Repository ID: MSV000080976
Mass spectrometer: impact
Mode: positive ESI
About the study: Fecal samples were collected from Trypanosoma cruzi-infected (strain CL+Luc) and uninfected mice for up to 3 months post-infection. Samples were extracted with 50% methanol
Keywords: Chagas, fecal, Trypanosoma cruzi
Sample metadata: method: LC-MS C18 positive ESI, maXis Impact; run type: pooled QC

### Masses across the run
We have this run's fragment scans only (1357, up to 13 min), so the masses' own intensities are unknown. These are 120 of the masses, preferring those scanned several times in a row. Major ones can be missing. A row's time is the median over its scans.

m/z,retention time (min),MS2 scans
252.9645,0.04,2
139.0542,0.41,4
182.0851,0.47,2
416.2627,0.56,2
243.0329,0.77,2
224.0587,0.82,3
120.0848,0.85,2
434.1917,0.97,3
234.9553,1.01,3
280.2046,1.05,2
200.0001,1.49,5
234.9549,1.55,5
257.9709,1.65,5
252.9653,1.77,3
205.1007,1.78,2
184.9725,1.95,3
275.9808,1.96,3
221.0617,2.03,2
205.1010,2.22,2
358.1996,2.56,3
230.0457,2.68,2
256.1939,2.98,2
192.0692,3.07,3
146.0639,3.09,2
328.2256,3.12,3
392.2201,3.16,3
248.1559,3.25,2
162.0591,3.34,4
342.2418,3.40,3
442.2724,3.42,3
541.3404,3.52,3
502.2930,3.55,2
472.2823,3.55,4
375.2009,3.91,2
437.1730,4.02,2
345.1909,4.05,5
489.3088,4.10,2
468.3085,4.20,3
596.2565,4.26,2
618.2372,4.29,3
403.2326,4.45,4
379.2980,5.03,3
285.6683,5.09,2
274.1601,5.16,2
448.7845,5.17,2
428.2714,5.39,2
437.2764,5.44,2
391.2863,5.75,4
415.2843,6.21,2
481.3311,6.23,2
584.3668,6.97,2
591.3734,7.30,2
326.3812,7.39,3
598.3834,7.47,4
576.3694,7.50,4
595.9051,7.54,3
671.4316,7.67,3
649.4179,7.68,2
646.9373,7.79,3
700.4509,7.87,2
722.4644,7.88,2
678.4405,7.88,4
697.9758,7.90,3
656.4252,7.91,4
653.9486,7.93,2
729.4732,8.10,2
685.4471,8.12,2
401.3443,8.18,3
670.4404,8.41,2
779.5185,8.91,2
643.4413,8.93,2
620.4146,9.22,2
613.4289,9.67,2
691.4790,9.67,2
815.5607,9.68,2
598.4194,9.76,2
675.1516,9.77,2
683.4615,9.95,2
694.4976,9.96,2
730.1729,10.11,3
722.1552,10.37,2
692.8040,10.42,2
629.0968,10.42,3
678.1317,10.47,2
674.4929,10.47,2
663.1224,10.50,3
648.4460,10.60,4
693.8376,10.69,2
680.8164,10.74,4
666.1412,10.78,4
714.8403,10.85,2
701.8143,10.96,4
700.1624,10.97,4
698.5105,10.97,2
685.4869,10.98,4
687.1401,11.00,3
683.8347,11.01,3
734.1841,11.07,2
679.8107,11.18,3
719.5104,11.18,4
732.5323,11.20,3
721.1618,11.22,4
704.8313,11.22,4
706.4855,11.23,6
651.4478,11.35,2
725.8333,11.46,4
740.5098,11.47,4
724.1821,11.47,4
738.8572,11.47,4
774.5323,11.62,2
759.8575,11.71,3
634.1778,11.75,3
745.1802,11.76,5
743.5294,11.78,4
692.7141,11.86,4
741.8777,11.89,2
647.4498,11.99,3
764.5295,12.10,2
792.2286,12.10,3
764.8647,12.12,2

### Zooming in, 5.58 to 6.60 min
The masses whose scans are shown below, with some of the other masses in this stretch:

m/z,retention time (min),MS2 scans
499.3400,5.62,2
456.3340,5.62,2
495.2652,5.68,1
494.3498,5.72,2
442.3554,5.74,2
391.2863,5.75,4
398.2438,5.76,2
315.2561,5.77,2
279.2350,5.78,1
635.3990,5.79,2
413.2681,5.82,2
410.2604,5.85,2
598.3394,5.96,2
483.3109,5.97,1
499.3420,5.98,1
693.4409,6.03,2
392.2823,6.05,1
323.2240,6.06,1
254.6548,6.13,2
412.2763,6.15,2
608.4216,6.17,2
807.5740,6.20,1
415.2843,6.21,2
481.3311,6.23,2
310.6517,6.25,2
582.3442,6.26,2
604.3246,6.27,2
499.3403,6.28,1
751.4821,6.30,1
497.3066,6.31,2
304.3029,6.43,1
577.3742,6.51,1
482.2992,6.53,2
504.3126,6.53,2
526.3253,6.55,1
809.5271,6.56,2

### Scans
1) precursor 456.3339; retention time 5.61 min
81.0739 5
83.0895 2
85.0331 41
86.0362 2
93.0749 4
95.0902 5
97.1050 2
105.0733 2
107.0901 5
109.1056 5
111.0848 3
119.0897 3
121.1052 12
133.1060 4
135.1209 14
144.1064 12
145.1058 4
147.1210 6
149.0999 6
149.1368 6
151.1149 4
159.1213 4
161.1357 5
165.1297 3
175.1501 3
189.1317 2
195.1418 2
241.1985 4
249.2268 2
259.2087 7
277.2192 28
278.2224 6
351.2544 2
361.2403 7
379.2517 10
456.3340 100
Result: Tentative composition C25H46NO6+. A better scan would help confirm this.

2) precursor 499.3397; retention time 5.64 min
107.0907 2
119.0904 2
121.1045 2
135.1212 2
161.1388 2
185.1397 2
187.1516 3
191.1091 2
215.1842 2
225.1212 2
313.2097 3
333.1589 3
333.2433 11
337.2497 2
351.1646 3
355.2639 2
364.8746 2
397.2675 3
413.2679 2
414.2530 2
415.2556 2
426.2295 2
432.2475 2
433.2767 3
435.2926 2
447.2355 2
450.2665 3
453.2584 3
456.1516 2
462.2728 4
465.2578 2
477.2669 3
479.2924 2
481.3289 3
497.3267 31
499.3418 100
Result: Tentative composition C29H48NaO5+. A better scan would help confirm this.

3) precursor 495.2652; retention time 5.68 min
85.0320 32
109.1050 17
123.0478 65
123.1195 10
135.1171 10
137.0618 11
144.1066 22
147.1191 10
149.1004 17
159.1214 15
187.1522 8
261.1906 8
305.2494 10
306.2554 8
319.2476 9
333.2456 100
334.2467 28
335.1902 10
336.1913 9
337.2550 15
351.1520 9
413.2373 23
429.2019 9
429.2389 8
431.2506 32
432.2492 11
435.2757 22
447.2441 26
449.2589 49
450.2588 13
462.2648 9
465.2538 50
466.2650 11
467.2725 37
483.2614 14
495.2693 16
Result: Neutral losses: CO to 467.2725, CH2O to 465.2538, CH2O2 to 449.2589, CH2O2 + H2O to 431.2506. No formula scored well. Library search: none.

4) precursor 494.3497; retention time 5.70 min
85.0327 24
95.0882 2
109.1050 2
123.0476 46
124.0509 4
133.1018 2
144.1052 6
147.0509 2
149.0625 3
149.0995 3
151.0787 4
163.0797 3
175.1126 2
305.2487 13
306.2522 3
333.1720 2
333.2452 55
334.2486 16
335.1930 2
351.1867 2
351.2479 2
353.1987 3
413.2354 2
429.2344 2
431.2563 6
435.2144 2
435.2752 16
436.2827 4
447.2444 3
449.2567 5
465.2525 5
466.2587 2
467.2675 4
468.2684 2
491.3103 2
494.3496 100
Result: Tentative composition C28H48NO6+. A better scan would help confirm this.

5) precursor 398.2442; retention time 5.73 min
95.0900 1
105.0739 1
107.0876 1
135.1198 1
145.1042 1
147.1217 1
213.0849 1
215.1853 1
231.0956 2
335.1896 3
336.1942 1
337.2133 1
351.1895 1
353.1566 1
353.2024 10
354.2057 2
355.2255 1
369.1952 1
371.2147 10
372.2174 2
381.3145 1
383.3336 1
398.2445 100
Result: Tentative composition C21H33N3NaO3+. This ion alone may not settle the call.

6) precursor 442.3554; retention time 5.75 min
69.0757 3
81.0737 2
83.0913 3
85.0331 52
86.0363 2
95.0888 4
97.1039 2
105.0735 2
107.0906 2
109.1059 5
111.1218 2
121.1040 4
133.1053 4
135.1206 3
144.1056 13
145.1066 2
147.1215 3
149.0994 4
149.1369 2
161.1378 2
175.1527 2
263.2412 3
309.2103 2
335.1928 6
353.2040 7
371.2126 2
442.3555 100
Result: Tentative composition C25H48NO5+.

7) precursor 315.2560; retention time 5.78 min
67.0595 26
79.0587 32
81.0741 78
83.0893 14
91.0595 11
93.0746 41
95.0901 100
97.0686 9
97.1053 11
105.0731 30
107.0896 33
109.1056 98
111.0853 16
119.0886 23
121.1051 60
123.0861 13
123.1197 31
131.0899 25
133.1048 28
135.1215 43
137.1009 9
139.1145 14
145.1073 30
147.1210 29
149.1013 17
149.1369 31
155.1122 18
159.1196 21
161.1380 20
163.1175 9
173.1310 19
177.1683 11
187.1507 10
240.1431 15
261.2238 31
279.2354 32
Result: C18H35O4+; most likely C18H34O4 as [M+H]+. No structure assigned. Some main peaks are unassigned, so the spectrum may be mixed.

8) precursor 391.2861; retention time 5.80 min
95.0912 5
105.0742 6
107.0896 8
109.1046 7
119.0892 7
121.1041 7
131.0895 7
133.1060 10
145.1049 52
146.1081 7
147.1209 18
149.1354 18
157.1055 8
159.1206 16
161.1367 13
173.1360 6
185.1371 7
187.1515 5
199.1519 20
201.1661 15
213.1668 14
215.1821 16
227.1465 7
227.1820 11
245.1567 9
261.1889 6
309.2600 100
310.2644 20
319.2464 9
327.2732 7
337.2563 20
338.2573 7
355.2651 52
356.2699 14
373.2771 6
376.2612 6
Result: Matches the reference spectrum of 12-Ketolithocholic acid. Formula C24H38O4, ion [M+H]+, structure CC(CCC(=O)O)C1CCC2C3CCC4CC(O)CCC4(C)C3CC(=O)C12C. Belongs to Lipids and lipid-like molecules > Steroids and steroid derivatives.
Peak formulas, by exact mass: 373.2771: C24H37O3+; 355.2651: C24H35O2+; 337.2563: C24H33O+; 327.2732: C23H35O+; 319.2464: C24H31+; 309.2600: C23H33+; 245.1567: C16H21O2+; 227.1820: C17H23+; 215.1821: C16H23+; 213.1668: C16H21+; 201.1661: C15H21+

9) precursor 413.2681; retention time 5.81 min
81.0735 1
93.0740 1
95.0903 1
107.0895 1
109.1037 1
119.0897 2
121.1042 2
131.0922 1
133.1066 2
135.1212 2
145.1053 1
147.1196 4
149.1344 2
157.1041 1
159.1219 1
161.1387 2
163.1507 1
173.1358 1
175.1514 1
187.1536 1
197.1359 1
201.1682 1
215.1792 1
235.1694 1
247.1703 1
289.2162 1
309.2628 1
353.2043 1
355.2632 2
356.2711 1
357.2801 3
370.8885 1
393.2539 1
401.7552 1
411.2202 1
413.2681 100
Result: Comes out with scan 8, and the two masses fit one molecule, C24H38O4, as [M+H]+ there and [M+Na]+ here. The ion is then C24H38NaO4+.

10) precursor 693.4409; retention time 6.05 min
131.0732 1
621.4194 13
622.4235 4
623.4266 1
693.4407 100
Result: C33H66NaO13+; most likely C33H66O13 as [M+Na]+. No structure assigned. This ion alone may not settle the call.

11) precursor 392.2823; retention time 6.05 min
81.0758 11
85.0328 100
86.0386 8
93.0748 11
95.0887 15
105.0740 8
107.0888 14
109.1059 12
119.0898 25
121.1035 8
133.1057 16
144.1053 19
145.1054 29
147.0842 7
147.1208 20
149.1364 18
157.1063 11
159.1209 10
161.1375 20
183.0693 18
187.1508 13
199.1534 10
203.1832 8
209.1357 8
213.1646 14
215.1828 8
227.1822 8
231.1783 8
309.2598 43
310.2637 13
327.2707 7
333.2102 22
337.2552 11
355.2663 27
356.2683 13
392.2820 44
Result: Tentative composition C23H38NO4+. A better scan would help confirm this. Some main peaks are unassigned, so the spectrum may be mixed.

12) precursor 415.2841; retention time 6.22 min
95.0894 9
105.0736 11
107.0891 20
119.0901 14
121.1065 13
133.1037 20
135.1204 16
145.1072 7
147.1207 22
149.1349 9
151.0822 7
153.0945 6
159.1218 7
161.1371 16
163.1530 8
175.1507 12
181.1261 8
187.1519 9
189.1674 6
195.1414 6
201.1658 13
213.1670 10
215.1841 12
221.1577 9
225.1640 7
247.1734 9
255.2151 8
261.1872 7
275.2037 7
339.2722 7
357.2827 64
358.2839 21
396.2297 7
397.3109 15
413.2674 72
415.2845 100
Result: Composition C24H40NaO4+; not identified further. A better scan would help confirm this.

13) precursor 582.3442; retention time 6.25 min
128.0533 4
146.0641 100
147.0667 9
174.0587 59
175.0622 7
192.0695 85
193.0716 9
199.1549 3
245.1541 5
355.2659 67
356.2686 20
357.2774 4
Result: Composition C34H48NO7+; not identified further. A better scan would help confirm this. Some main peaks are unassigned, so the spectrum may be mixed.

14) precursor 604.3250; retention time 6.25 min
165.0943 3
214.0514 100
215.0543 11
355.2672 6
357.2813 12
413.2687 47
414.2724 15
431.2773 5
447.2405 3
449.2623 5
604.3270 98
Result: Tentative composition C34H47NNaO7+.
Peak formulas, by exact mass: 604.3270: precursor; 355.2672: C24H35O2+; 214.0514: C12H8NO3+
Candidates for C34H47NO7 [M+Na]+, with the chance of each: CC(CCC(=O)O)C1CCC2C3C(O)CC4CC(OC(=O)CC5C(=O)Nc6ccccc65)CCC4(C)C3CC(O)C12C (in silico), p=0.23; something else, p=0.77

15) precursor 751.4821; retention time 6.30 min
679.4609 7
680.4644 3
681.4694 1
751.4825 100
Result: Tentative composition C36H72NaO14+. This ion alone may not settle the call.

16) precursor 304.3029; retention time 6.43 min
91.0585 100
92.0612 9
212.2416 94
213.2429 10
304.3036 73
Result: Tentative composition C21H38N+. A better scan would help confirm this. Some main peaks are unassigned, so the spectrum may be mixed.

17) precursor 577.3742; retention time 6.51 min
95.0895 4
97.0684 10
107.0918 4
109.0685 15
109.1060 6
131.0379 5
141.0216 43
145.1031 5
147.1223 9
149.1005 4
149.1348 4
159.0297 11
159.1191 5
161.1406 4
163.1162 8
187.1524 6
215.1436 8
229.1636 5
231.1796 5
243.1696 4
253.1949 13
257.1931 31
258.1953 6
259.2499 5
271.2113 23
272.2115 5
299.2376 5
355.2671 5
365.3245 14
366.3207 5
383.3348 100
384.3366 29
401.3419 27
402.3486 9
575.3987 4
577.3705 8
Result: C33H53O8+; most likely C33H52O8 as [M+H]+. No structure assigned. Likely class: Steroids and steroid derivatives.
Peak formulas, by exact mass: 577.3705: precursor; 401.3419: C27H45O2+; 383.3348: C27H43O+; 365.3245: C27H41+; 355.2671: C24H35O2+; 299.2376: C21H31O+; 257.1931: C18H25O+; 253.1949: C19H25+; 215.1436: C15H19O+; 159.1191: C12H15+; 159.0297: C6H7O5+; 149.1348: C11H17+; 145.1031: C11H13+

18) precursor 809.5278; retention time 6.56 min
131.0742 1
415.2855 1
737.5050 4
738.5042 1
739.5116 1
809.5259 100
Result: Tentative composition C39H78NaO15+. This ion alone may not settle the call.

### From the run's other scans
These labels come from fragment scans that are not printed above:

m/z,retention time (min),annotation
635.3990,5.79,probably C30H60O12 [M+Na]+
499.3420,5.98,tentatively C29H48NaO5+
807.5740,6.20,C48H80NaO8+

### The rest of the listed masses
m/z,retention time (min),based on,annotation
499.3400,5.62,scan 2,tentatively C29H48NaO5+
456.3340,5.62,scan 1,tentatively C25H46NO6+
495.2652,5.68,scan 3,unknown
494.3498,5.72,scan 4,tentatively C28H48NO6+
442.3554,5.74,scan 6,tentatively C25H48NO5+
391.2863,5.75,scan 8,"putatively 12-Ketolithocholic acid, C24H38O4 [M+H]+"
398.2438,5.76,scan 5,tentatively C21H33N3NaO3+
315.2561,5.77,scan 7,probably C18H34O4 [M+H]+ (the spectrum may be mixed)
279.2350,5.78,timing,probably [M+H-2H2O]+ of the molecule that gives 315.2561 (C18H34O4)
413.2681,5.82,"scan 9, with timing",probably [M+Na]+ of the molecule that gives 391.2863 (putatively 12-Ketolithocholic acid)
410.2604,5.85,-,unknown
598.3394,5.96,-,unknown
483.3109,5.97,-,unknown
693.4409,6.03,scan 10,probably C33H66O13 [M+Na]+
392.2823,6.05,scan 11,tentatively C23H38NO4+ (the spectrum may be mixed)
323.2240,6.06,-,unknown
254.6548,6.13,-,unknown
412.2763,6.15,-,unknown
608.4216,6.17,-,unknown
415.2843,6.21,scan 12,probably C24H40NaO4+
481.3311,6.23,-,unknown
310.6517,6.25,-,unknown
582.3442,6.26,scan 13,probably C34H48NO7+ (the spectrum may be mixed)
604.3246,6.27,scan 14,tentatively C34H47NNaO7+
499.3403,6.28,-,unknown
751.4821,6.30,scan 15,tentatively C36H72NaO14+
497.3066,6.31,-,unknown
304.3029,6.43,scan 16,tentatively C21H38N+ (the spectrum may be mixed)
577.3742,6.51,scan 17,probably C33H52O8 [M+H]+
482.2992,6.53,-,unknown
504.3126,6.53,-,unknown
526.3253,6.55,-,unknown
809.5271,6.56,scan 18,tentatively C39H78NaO15+

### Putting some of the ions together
- At 5.75 min, 2 masses probably come from one molecule, putatively 12-Ketolithocholic acid (C24H38O4): 391.2863 [M+H]+ and 413.2681 [M+Na]+.
- At 5.77 min, 2 masses probably come from one molecule, C18H34O4: 315.2561 [M+H]+ and 279.2350 [M+H-2H2O]+.